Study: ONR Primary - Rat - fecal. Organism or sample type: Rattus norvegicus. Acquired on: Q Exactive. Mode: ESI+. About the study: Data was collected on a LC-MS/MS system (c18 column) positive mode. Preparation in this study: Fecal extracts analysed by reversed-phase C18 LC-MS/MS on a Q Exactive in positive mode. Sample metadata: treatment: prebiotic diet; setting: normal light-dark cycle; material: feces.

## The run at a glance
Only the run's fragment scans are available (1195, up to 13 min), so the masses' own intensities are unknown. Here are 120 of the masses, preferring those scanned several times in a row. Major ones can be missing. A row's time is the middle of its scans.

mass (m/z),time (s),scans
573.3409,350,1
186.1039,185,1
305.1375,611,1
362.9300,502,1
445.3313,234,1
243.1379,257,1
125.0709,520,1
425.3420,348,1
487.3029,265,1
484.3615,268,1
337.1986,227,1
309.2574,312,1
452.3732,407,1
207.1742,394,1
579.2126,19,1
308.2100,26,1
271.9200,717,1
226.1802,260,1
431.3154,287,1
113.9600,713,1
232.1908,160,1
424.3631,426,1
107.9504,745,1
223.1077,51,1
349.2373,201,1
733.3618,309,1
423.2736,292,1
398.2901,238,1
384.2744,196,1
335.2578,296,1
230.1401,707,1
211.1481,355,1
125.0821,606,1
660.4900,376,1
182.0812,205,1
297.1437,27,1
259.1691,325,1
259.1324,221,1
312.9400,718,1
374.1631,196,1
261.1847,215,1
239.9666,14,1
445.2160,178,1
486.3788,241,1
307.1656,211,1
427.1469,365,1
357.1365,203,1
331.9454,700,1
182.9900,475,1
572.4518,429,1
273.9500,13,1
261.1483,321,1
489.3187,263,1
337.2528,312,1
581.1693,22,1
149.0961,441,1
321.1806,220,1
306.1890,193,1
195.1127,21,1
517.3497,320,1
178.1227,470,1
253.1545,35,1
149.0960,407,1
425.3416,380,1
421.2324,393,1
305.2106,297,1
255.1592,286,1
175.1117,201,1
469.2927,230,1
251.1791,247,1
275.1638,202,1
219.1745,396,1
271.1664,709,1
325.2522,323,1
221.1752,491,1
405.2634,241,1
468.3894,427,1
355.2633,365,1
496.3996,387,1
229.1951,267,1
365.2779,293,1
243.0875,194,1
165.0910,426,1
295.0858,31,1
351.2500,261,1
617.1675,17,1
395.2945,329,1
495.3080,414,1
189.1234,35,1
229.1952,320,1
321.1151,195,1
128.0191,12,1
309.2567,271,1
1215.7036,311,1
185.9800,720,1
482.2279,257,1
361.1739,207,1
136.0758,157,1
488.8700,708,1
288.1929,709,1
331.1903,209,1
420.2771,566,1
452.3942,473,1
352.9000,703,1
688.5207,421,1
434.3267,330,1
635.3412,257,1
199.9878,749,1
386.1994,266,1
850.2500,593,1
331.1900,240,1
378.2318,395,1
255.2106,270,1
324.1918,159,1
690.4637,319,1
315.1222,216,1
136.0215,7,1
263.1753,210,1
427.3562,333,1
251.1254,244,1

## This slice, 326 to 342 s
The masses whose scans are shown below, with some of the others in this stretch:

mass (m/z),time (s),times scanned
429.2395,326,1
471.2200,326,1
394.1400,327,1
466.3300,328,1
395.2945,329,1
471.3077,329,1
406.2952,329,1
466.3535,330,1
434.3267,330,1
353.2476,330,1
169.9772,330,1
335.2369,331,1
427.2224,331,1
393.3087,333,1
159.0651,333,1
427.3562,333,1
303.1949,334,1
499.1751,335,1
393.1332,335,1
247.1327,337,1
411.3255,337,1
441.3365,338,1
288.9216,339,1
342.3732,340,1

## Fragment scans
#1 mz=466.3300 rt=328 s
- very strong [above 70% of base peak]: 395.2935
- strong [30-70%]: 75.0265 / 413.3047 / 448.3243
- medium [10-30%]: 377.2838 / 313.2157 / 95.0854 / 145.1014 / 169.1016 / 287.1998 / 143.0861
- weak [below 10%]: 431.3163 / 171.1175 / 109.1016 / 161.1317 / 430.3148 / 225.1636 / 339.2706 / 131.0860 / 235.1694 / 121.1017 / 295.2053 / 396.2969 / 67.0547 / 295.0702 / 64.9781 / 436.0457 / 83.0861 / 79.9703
Fragments with one fitting formula: 171.1175 C13H15+, 169.1016 C13H13+, 145.1014 C11H13+, 143.0861 C11H11+, 131.0860 C10H11+, 121.1017 C9H13+, 109.1016 C8H13+, 95.0854 C7H11+, 83.0861 C6H11+, 67.0547 C5H7+.

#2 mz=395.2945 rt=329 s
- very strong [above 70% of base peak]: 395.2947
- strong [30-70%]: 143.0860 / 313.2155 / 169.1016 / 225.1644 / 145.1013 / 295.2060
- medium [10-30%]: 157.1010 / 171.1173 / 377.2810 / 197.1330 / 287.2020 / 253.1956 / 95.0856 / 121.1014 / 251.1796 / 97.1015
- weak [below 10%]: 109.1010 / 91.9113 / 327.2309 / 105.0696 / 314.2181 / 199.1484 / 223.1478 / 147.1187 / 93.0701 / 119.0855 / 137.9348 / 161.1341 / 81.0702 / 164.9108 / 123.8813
Composition C27H39O2+; not identified further. Class: Steroids and steroid derivatives.
Assigned peaks:
  81.0702 = C6H9+
  93.0701 = C7H9+
  95.0856 = C7H11+
  97.1015 = C7H13+
  105.0696 = C8H9+
  109.1010 = C8H13+
  119.0855 = C9H11+
  121.1014 = C9H13+
  143.0860 = C11H11+
  145.1013 = C11H13+
  157.1010 = C12H13+
  169.1016 = C13H13+
  171.1173 = C13H15+
  197.1330 = C15H17+ (loss of C12H22O2)
  199.1484 = C15H19+ (loss of C12H20O2)
  223.1478 = C17H19+ (loss of C10H20O2)
  225.1644 = C17H21+ (loss of C10H18O2)
  251.1796 = C19H23+ (loss of C8H16O2)
  253.1956 = C19H25+ (loss of C8H14O2)
  287.2020 = C19H27O2+ (loss of C8H12)
  295.2060 = C21H27O+ (loss of C6H12O)
  313.2155 = C21H29O2+ (loss of C6H10)
  327.2309 = C22H31O2+ (loss of C5H8)
  395.2947 = precursor

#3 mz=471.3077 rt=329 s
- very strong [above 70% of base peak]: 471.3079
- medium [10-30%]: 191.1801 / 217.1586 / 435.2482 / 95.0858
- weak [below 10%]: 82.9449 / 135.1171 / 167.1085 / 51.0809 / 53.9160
Ion C27H44NaO5+, likely [M+Na]+ of C27H44O5; structure open. A better scan would help confirm this.
Candidates for C27H44O5 [M+Na]+, with the chance of each:
  2-Deoxyecdysone, CC(C(O)CCC(C)(C)O)C1CCC2(O)C3=CC(=O)C4CC(O)CCC4(C)C3CCC12C, p=0.13
  other, p=0.87
Assigned peaks:
  95.0858 = C7H11+
  135.1171 = C10H15+
  191.1801 = C14H23+
  217.1586 = C15H21O+
  471.3079 = precursor

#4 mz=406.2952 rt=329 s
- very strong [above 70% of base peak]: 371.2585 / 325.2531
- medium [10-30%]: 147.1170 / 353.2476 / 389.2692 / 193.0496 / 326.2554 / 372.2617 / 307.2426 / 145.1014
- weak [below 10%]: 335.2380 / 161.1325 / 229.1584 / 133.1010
Composition C24H40NO4+; not identified further.
Assigned peaks:
  133.1010 = C10H13+
  145.1014 = C11H13+
  147.1170 = C11H15+
  161.1325 = C12H17+
  193.0496 = C10H9O4+
  229.1584 = C16H21O+ (loss of C8H19NO3)
  307.2426 = C23H31+
  325.2531 = C23H33O+
  335.2380 = C24H31O+
  353.2476 = C24H33O2+ (loss of 2 H2O + NH3)
  371.2585 = C24H35O3+ (loss of H2O + NH3)
  389.2692 = C24H37O4+ (loss of NH3)

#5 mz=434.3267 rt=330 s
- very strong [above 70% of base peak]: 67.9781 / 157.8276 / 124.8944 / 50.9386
Ion formula probably C26H44NO4+.

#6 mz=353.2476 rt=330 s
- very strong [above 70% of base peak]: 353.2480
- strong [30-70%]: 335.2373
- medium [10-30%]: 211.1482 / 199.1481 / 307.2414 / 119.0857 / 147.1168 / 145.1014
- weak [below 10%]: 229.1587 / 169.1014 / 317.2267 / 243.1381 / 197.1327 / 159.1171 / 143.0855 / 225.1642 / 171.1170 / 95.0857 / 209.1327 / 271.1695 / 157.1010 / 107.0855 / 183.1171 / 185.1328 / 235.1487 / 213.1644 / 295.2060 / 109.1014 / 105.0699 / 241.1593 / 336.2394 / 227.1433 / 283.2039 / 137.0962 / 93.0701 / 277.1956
Composition C24H33O2+; not identified further.
Assigned peaks:
  93.0701 = C7H9+
  95.0857 = C7H11+
  105.0699 = C8H9+
  107.0855 = C8H11+
  109.1014 = C8H13+
  119.0857 = C9H11+
  137.0962 = C9H13O+
  143.0855 = C11H11+
  145.1014 = C11H13+
  147.1168 = C11H15+
  157.1010 = C12H13+ (loss of C12H20O2)
  159.1171 = C12H15+ (loss of C12H18O2)
  169.1014 = C13H13+ (loss of C11H20O2)
  171.1170 = C13H15+ (loss of C11H18O2)
  183.1171 = C14H15+ (loss of C10H18O2)
  185.1328 = C14H17+ (loss of C10H16O2)
  197.1327 = C15H17+ (loss of C9H16O2)
  199.1481 = C15H19+ (loss of C9H14O2)
  209.1327 = C16H17+ (loss of C8H16O2)
  211.1482 = C16H19+ (loss of C8H14O2)
  213.1644 = C16H21+ (loss of C8H12O2)
  225.1642 = C17H21+ (loss of C7H12O2)
  227.1433 = C16H19O+ (loss of C8H14O)
  229.1587 = C16H21O+ (loss of C8H12O)
  235.1487 = C18H19+ (loss of C6H14O2)
  241.1593 = C17H21O+ (loss of C7H12O)
  243.1381 = C16H19O2+ (loss of C8H14)
  271.1695 = C18H23O2+ (loss of C6H10)
  277.1956 = C21H25+ (loss of C3H8O2)
  295.2060 = C21H27O+ (loss of C3H6O)
  307.2414 = C23H31+ (loss of CH2O2)
  317.2267 = C24H29+ (loss of 2 H2O)
  335.2373 = C24H31O+ (loss of H2O)
  353.2480 = precursor

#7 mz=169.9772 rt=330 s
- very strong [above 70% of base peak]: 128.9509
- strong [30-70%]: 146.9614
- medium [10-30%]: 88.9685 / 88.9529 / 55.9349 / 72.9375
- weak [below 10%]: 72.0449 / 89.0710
Likely inorganic or metal-containing ion.

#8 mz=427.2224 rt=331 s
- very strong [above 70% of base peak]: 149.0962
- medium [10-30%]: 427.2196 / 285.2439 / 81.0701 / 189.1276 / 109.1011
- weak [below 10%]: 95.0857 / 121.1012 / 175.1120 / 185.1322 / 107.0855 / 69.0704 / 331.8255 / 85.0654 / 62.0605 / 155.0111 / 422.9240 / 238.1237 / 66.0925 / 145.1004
Ranked ion formulas (unconfirmed): C24H31N2O5+, score 0.62; C22H36O6P+, score 0.09. Top candidate: [M+H]+ of C24H30N2O5. If C24H31N2O5+: peaks explained: 238.1237 C16H16NO+, 189.1276 C13H17O+, 185.1322 C14H17+, 175.1120 C12H15O+, 149.0962 C10H13O+, 145.1004 C11H13+, 121.1012 C9H13+, 109.1011 C8H13+, 107.0855 C8H11+, 95.0857 C7H11+, 85.0654 C5H9O+, 81.0701 C6H9+, 69.0704 C5H9+, 62.0605 C2H8NO+.

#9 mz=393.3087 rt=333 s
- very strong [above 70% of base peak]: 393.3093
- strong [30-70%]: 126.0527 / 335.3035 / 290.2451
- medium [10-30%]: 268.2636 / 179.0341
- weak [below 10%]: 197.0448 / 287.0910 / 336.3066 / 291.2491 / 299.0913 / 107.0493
[M+Na]+ of C21H42N2O3; probably Myristamidopropyl betaine, CCCCCCCCCCCCCC(=O)NCCC[N+](C)(C)CC(=O)[O-] or a near isomer. Class: Carboxylic acids and derivatives.
Assigned peaks:
  107.0493 = C7H7O+
  126.0527 = C4H9NNaO2+
  268.2636 = C17H34NO+ (loss of C4H8NNaO2)
  290.2451 = C17H33NNaO+ (loss of C4H9NO2)
  335.3035 = C19H40N2NaO+ (loss of C2H2O2)
  393.3093 = precursor

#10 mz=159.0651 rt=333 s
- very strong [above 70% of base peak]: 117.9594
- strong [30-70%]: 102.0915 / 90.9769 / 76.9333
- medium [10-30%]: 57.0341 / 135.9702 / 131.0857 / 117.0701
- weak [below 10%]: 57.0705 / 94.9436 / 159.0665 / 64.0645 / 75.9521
Likely inorganic or metal-containing ion. A better scan would help confirm this.

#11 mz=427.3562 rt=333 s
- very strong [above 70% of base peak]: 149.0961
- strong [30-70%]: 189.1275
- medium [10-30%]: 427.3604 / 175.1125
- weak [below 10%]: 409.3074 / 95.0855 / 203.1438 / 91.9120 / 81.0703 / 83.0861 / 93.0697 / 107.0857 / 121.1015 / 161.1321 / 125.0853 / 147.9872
Ion C29H47O2+, likely [M+H]+ of C29H46O2; structure open. Class: Prenol lipids.
Candidates for C29H46O2 [M+H]+, with the chance of each:
  CC(C)=CCCC(C)=CCCC(C)CCCC1(C)CCc2c(C)c(O)c(C)c(C)c2O1, p=0.14
  CC(=CCCC1(C)CCc2c(C)cc(C)c(C)c2O1)CCC=C(C)CCCC(C)CO (in silico), p=0.09
  other, p=0.77
Assigned peaks:
  81.0703 = C6H9+
  83.0861 = C6H11+
  93.0697 = C7H9+
  95.0855 = C7H11+
  107.0857 = C8H11+
  121.1015 = C9H13+
  149.0961 = C10H13O+
  161.1321 = C12H17+
  175.1125 = C12H15O+
  189.1275 = C13H17O+
  203.1438 = C14H19O+
  427.3604 = precursor

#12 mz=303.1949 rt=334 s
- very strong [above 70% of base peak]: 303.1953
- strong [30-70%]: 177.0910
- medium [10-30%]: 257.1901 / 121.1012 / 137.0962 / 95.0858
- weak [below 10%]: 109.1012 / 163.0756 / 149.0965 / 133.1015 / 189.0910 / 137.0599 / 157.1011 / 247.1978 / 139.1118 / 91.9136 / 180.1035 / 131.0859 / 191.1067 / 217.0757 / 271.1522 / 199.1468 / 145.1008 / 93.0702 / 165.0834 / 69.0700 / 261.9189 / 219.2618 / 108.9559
Composition C19H27O3+; not identified further.
Assigned peaks:
  69.0700 = C5H9+
  93.0702 = C7H9+
  95.0858 = C7H11+
  109.1012 = C8H13+ (loss of C11H14O3)
  121.1012 = C9H13+ (loss of C10H14O3)
  131.0859 = C10H11+ (loss of C9H16O3)
  133.1015 = C10H13+ (loss of C9H14O3)
  137.0599 = C8H9O2+ (loss of C11H18O)
  137.0962 = C9H13O+ (loss of C10H14O2)
  139.1118 = C9H15O+ (loss of C10H12O2)
  145.1008 = C11H13+ (loss of C8H14O3)
  149.0965 = C10H13O+ (loss of C9H14O2)
  157.1011 = C12H13+ (loss of C7H14O3)
  163.0756 = C10H11O2+ (loss of C9H16O)
  177.0910 = C11H13O2+ (loss of C8H14O)
  189.0910 = C12H13O2+ (loss of C7H14O)
  191.1067 = C12H15O2+ (loss of C7H12O)
  257.1901 = C18H25O+ (loss of CH2O2)
  303.1953 = precursor

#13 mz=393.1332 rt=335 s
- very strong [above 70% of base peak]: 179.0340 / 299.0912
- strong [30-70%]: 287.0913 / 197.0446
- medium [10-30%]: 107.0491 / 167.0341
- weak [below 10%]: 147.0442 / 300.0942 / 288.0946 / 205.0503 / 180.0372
Ion C23H21O6+, likely [M+H]+ of C23H20O6; structure open. Class: Diarylheptanoids.
Candidates for C23H20O6 [M+H]+, with the chance of each:
  COc1cc(O)c(Cc2ccccc2O)c(O)c1C(=O)C=Cc1ccc(O)cc1, p=0.17
  methylphelligrin A, COc1cc2c(c(O)c1Cc1ccccc1O)C(=O)CC(c1ccc(O)cc1)O2, p=0.14
  Methylphelligrin B, COc1cc(O)c2c(c1Cc1ccccc1O)OC(c1ccc(O)cc1)CC2=O, p=0.11
  COc1cc(O)c(Cc2ccccc2O)c2c1C(=O)CC(c1ccc(O)cc1)O2 (in silico), p=0.10
  other, p=0.48
Assigned peaks:
  107.0491 = C7H7O+
  147.0442 = C9H7O2+
  167.0341 = C8H7O4+
  179.0340 = C9H7O4+
  197.0446 = C9H9O5+ (loss of C14H12O)
  205.0503 = C11H9O4+ (loss of C12H12O2)
  287.0913 = C16H15O5+ (loss of C7H6O)
  299.0912 = C17H15O5+ (loss of C6H6O)

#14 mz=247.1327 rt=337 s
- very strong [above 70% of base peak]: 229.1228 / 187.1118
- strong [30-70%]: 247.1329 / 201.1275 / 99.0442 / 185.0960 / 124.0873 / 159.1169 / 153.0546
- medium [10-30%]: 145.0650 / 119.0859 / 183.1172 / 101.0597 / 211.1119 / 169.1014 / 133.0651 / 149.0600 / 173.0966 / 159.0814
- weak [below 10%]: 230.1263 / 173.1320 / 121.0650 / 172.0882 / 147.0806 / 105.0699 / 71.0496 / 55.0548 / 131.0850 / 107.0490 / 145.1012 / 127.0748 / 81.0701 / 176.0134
Composition C15H19O3+; not identified further.
Assigned peaks:
  55.0548 = C4H7+ (loss of C11H12O3)
  71.0496 = C4H7O+ (loss of C11H12O2)
  81.0701 = C6H9+ (loss of C9H10O3)
  99.0442 = C5H7O2+ (loss of C10H12O)
  101.0597 = C5H9O2+ (loss of C10H10O)
  105.0699 = C8H9+ (loss of C7H10O3)
  107.0490 = C7H7O+ (loss of C8H12O2)
  119.0859 = C9H11+ (loss of C6H8O3)
  121.0650 = C8H9O+ (loss of C7H10O2)
  127.0748 = C7H11O2+ (loss of C8H8O)
  131.0850 = C10H11+ (loss of C5H8O3)
  133.0651 = C9H9O+ (loss of C6H10O2)
  145.0650 = C10H9O+ (loss of C5H10O2)
  145.1012 = C11H13+ (loss of C4H6O3)
  147.0806 = C10H11O+ (loss of C5H8O2)
  149.0600 = C9H9O2+ (loss of C6H10O)
  153.0546 = C8H9O3+ (loss of C7H10)
  159.0814 = C11H11O+ (loss of C4H8O2)
  159.1169 = C12H15+ (loss of C3H4O3)
  169.1014 = C13H13+ (loss of C2H6O3)
  173.0966 = C12H13O+ (loss of C3H6O2)
  173.1320 = C13H17+ (loss of C2H2O3)
  183.1172 = C14H15+ (loss of CH2O2 + H2O)
  185.0960 = C13H13O+ (loss of C2H6O2)
  187.1118 = C13H15O+ (loss of C2H4O2)
  201.1275 = C14H17O+ (loss of CH2O2)
  211.1119 = C15H15O+ (loss of 2 H2O)
  229.1228 = C15H17O2+ (loss of H2O)
  247.1329 = precursor

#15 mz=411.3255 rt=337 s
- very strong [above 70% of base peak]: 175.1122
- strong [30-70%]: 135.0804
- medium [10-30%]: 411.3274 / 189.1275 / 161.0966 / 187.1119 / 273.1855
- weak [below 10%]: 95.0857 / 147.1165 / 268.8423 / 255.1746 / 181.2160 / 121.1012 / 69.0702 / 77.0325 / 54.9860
Composition C28H43O2+; not identified further. Class: Prenol lipids.
Assigned peaks:
  69.0702 = C5H9+
  95.0857 = C7H11+
  121.1012 = C9H13+
  135.0804 = C9H11O+
  147.1165 = C11H15+
  161.0966 = C11H13O+
  175.1122 = C12H15O+
  187.1119 = C13H15O+
  189.1275 = C13H17O+
  255.1746 = C18H23O+ (loss of C10H20O)
  273.1855 = C18H25O2+ (loss of C10H18)
  411.3274 = precursor

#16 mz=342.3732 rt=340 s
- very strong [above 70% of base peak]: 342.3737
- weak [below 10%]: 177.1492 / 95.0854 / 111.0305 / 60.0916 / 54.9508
Composition C22H48NO+; not identified further. A better scan would help confirm this.

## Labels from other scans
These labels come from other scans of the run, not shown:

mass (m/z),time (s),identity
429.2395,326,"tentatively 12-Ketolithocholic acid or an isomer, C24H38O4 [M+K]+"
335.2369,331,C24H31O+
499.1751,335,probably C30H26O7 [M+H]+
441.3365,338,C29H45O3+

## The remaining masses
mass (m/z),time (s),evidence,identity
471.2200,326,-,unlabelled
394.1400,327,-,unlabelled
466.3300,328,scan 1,unlabelled
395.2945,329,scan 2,C27H39O2+
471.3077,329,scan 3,probably C27H44O5 [M+Na]+
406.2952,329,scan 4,C24H40NO4+
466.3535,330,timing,probably [M+NH4]+ of the molecule that gives 471.3077 (C27H44O5)
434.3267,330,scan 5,tentatively C26H44NO4+
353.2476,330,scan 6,C24H33O2+
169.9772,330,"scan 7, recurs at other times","probably an inorganic or metal-containing ion (perhaps background, or a peak's tail)"
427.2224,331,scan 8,unlabelled
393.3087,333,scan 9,"likely Myristamidopropyl betaine or an isomer, C21H42N2O3 [M+Na]+, usually a lab contaminant"
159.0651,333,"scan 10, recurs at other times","probably an inorganic or metal-containing ion (perhaps background, or a peak's tail)"
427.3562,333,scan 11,probably C29H46O2 [M+H]+
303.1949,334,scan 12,C19H27O3+
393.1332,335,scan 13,probably C23H20O6 [M+H]+
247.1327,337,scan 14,C15H19O3+
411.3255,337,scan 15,C28H43O2+
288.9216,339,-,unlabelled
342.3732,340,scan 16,probably C22H48NO+

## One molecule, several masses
- At 329 s, 2 masses probably come from one molecule, C27H44O5: 471.3077 [M+Na]+ and 466.3535 [M+NH4]+.